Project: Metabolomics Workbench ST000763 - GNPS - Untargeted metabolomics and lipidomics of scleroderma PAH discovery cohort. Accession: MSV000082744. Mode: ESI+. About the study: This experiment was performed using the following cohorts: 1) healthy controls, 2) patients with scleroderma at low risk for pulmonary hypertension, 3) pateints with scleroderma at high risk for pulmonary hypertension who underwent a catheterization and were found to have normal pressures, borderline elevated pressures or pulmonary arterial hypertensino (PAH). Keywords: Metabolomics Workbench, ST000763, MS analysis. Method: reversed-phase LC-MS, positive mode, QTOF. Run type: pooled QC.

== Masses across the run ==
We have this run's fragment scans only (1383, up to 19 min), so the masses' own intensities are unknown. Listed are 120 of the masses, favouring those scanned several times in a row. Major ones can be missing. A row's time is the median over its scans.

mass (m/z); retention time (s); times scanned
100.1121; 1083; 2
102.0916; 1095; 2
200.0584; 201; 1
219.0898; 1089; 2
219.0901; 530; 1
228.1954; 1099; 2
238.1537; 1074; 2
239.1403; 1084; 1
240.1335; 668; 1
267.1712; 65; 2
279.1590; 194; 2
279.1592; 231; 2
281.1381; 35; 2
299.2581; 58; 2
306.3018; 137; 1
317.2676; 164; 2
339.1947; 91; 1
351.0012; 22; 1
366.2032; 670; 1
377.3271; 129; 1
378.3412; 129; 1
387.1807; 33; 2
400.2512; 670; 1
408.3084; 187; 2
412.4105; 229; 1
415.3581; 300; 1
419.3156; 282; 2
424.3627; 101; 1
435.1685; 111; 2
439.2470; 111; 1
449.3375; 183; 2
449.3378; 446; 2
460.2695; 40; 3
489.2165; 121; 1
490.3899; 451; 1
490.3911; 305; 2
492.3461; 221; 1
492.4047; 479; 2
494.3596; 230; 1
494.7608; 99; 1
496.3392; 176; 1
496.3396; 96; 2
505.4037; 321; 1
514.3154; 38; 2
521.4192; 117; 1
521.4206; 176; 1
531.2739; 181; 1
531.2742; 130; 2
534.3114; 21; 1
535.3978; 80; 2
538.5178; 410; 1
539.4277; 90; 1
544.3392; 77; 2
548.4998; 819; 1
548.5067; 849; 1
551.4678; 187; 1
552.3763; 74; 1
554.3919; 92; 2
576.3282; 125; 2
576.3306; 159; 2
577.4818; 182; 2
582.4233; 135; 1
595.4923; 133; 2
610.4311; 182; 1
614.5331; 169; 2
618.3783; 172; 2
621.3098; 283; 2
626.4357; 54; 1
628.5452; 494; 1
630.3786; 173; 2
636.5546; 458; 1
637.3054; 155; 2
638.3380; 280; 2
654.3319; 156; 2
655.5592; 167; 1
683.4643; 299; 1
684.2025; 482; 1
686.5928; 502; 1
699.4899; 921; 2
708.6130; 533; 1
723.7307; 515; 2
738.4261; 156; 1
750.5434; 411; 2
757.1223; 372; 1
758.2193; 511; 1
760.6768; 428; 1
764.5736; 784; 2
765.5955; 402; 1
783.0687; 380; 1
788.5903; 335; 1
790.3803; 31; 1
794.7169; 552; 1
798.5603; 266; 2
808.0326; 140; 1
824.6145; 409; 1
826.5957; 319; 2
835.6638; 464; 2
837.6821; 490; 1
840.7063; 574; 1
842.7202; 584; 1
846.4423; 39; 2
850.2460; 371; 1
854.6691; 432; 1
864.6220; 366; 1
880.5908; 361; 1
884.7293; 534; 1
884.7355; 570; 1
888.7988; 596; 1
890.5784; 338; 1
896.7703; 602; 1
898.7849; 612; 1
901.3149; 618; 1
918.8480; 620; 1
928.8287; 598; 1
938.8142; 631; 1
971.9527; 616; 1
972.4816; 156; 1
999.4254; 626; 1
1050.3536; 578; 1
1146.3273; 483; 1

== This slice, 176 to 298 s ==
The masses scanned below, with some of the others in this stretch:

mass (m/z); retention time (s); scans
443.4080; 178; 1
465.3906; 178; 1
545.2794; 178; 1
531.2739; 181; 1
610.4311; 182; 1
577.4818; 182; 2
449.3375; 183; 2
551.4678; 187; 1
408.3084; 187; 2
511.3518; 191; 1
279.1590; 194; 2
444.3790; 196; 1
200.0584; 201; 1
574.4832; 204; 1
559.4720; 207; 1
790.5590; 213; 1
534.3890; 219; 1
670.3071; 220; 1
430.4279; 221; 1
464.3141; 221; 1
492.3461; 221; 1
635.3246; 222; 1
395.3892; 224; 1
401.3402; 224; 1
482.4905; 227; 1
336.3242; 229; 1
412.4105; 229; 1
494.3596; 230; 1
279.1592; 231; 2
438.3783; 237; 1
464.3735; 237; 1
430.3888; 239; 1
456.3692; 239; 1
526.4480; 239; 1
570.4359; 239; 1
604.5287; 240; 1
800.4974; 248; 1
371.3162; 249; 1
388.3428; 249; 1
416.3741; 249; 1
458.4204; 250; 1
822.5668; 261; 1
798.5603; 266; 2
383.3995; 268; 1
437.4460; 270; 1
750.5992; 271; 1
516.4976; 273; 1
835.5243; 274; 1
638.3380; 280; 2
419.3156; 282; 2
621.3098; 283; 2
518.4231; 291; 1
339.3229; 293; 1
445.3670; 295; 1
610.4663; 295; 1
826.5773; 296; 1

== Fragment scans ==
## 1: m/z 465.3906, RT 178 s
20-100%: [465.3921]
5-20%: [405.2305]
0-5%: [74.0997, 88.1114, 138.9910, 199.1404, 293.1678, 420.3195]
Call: Ion formula C27H54NaO4+; adduct and structure open. Another ion of the same compound would help confirm this.

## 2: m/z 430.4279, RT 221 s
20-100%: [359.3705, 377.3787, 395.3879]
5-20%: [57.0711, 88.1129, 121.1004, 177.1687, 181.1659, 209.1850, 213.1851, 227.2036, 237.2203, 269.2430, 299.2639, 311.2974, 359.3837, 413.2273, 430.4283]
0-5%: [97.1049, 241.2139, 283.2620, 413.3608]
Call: Ion formula probably C26H56NO3+. This scan alone may not settle the call.
Peak assignments: 88.1129: C5H14N+; 121.1004: C9H13+; 213.1851: C13H25O2+; 377.3787: C26H49O+ (2 H2O + NH3 lost); 395.3879: C26H51O2+ (H2O + NH3 lost); 430.4283: precursor

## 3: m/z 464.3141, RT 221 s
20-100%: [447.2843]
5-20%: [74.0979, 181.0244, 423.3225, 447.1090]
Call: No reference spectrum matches. Tentative formulas, best first: C25H42N3O5+ 0.15.

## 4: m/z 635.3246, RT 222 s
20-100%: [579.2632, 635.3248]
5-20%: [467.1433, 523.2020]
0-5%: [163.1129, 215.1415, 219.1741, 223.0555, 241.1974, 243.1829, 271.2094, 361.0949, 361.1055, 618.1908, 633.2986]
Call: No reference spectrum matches. Formula: undetermined. Losses from the precursor: C4H8 to 579.2632. Fragments with one fitting formula: 163.1129 C11H15O+.

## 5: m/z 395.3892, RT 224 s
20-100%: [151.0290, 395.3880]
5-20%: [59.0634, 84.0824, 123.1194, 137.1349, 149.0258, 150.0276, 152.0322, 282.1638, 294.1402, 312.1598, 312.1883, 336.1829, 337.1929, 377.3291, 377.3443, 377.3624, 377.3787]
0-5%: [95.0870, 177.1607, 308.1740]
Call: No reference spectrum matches. Formula: undetermined. Losses from the precursor: H2O to 377.3787.

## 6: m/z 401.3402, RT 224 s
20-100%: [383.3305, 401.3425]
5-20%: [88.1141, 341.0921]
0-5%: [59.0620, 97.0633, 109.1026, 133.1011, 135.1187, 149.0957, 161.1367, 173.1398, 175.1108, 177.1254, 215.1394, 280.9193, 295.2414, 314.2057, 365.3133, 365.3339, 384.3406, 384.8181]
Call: Likely formula C27H44O2 ([M+H]+, ion C27H45O2+).

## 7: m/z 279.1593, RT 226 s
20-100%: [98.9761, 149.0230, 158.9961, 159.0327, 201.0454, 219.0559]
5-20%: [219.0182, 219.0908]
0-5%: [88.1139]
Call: Likely calcium adduct ion: CaC10H27N2O4+.

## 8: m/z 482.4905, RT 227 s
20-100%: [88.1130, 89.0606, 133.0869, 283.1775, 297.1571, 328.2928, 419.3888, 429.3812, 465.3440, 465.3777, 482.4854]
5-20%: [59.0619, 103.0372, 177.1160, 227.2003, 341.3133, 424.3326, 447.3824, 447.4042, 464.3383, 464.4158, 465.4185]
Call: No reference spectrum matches. Formula: undetermined. Fragments with one fitting formula: 133.0869 C6H13O3+, 89.0606 C4H9O2+, 88.1130 C5H14N+. Possible markers: 133.0869 (polyethylene glycol unit), 89.0606 (polyethylene glycol unit).

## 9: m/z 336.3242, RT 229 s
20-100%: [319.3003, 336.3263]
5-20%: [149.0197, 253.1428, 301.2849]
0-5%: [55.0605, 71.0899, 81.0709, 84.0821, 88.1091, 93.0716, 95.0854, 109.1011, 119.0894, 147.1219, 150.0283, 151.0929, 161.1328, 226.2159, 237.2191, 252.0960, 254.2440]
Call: Ion formula C22H42NO+; adduct and structure open. This scan alone may not settle the call.
Peak assignments: 81.0709: C6H9+; 95.0854: C7H11+; 109.1011: C8H13+; 161.1328: C12H17+; 226.2159: C14H28NO+ (C8H14 lost); 319.3003: C22H39O+ (NH3 lost); 336.3263: precursor

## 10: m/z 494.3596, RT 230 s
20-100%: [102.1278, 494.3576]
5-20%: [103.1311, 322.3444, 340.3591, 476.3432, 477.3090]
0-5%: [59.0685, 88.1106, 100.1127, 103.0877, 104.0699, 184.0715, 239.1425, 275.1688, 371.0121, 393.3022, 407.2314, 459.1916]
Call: Ion formula C25H53NO6P+; adduct and structure open. This scan alone may not settle the call.

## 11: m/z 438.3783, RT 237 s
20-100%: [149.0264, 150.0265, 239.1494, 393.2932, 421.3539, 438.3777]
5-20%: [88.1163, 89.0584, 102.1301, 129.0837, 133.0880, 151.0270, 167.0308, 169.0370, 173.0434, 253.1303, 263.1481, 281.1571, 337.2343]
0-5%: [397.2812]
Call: Ion formula probably C23H52NO6+. The call may need more than this one scan.

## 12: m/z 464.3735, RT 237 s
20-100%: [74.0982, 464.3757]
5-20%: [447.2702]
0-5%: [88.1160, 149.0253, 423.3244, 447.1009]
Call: Ion formula probably C28H50NO4+. This scan alone may not settle the call.

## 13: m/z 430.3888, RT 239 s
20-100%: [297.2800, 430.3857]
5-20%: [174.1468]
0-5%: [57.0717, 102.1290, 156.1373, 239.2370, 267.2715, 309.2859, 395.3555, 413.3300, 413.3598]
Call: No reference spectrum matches. Tentative formulas, best first: C25H52NO4+ 0.54. If C25H52NO4+: assigned ions: 297.2800 C19H37O2+, 239.2370 C16H31O+.

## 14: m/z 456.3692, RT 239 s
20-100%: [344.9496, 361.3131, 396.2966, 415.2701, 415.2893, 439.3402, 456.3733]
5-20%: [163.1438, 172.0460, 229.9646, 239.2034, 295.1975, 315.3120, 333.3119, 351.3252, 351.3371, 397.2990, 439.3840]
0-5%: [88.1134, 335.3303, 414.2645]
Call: Ion formula C26H50NO5+; adduct and structure open. This scan alone may not settle the call. Much of the strong signal is not assigned to this ion.

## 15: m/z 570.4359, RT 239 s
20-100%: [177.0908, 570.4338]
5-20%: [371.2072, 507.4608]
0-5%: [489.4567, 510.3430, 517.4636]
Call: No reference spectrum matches. Tentative formulas, best first: C32H60NO7+ 0.42.

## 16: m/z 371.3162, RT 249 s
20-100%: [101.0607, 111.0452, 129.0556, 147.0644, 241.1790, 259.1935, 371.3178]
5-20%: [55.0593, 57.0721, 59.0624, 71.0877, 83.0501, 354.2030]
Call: Ion formula C22H43O4+; adduct and structure open. Class: Fatty Acyls. This scan alone may not settle the call.
Peak assignments: 83.0501: C5H7O+; 101.0607: C5H9O2+; 129.0556: C6H9O3+; 241.1790: C14H25O3+ (C8H18O lost); 371.3178: precursor

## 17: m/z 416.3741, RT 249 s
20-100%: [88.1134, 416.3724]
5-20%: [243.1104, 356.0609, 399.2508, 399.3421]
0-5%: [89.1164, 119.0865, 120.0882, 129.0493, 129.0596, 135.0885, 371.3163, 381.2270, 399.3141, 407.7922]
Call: Ion formula C24H50NO4+; adduct and structure open. This scan alone may not settle the call.

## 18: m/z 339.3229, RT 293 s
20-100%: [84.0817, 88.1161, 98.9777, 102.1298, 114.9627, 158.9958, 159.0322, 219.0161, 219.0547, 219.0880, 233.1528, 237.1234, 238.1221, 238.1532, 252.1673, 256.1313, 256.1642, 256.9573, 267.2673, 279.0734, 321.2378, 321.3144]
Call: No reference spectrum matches. Formula: undetermined. Losses from the precursor: H2O to 321.3144. Fragments with one fitting formula: 84.0817 C5H10N+. Possible markers: 84.0817 (lysine or pipecolate immonium).

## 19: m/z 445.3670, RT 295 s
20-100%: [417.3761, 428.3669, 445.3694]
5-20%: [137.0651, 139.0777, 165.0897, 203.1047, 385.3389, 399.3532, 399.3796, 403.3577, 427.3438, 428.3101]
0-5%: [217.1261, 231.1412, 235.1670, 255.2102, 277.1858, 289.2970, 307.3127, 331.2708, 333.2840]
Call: Ion formula probably C29H49O3+.

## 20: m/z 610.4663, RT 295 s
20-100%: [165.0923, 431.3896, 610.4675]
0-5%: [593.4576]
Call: Tentatively Cc1c(C)c2c(c(C)c1OC1OC(CO)C(O)C(O)C1O)CCC(C)(CCCC(C)CCCC(C)CCCC(C)C)O2 or a related isomer (C35H60O7, [M+NH4]+). Class: Prenol lipids.
Peak assignments: 431.3896: C29H51O2+ (C6H13NO5 lost); 610.4675: precursor

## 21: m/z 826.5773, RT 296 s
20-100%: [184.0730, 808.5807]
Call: Ion formula probably C46H83NO9P+. What was isolated is the M+2 isotope of that ion.

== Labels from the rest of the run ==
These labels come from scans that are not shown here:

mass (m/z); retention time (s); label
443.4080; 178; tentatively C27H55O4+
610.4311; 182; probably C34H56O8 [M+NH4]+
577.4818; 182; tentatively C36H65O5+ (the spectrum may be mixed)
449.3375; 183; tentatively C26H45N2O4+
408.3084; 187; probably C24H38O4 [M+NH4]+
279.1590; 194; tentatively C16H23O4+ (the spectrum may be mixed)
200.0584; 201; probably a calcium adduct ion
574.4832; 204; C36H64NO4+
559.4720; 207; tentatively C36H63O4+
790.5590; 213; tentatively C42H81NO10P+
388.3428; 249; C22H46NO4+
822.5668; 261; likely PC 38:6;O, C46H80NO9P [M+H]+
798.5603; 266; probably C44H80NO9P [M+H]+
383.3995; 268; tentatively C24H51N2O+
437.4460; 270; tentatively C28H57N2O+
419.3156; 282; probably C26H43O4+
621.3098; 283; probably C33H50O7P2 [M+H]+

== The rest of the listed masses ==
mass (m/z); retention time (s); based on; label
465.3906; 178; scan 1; probably C27H54NaO4+
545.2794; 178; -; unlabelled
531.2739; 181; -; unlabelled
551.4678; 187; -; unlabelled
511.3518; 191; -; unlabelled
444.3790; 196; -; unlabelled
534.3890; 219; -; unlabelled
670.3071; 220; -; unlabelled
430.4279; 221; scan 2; tentatively C26H56NO3+
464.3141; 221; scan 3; unlabelled
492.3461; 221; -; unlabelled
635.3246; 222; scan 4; unlabelled
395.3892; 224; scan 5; unlabelled
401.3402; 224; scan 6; probably C27H44O2 [M+H]+
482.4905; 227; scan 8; unlabelled
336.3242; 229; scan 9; probably C22H42NO+
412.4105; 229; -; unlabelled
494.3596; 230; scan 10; probably C25H53NO6P+
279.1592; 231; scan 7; probably a calcium adduct ion
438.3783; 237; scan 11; tentatively C23H52NO6+
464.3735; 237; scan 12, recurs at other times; tentatively C28H50NO4+ (perhaps background, or a peak's tail)
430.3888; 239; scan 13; unlabelled
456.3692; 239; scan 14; probably C26H50NO5+ (the spectrum may be mixed)
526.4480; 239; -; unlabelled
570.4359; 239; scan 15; unlabelled
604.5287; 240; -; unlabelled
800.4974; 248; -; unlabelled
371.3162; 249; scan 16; probably C22H43O4+
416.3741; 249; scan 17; probably C24H50NO4+
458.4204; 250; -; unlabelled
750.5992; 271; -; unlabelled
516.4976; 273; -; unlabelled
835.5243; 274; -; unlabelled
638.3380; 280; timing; probably [M+NH4]+ of the molecule that gives 621.3098 (C33H50O7P2)
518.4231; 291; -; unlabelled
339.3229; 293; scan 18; unlabelled
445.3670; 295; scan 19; tentatively C29H49O3+
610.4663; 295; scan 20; tentatively Cc1c(C)c2c(c(C)c1OC1OC(CO)C(O)C(O)C1O)CCC(C)(CCCC(C)CCCC(C)CCCC(C)C)O2 or an isomer, C35H60O7 [M+NH4]+
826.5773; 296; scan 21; perhaps an isotope peak of C46H83NO9P+

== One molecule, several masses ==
- At 283 s, 2 masses probably come from one molecule, C33H50O7P2: 621.3098 [M+H]+ and 638.3380 [M+NH4]+.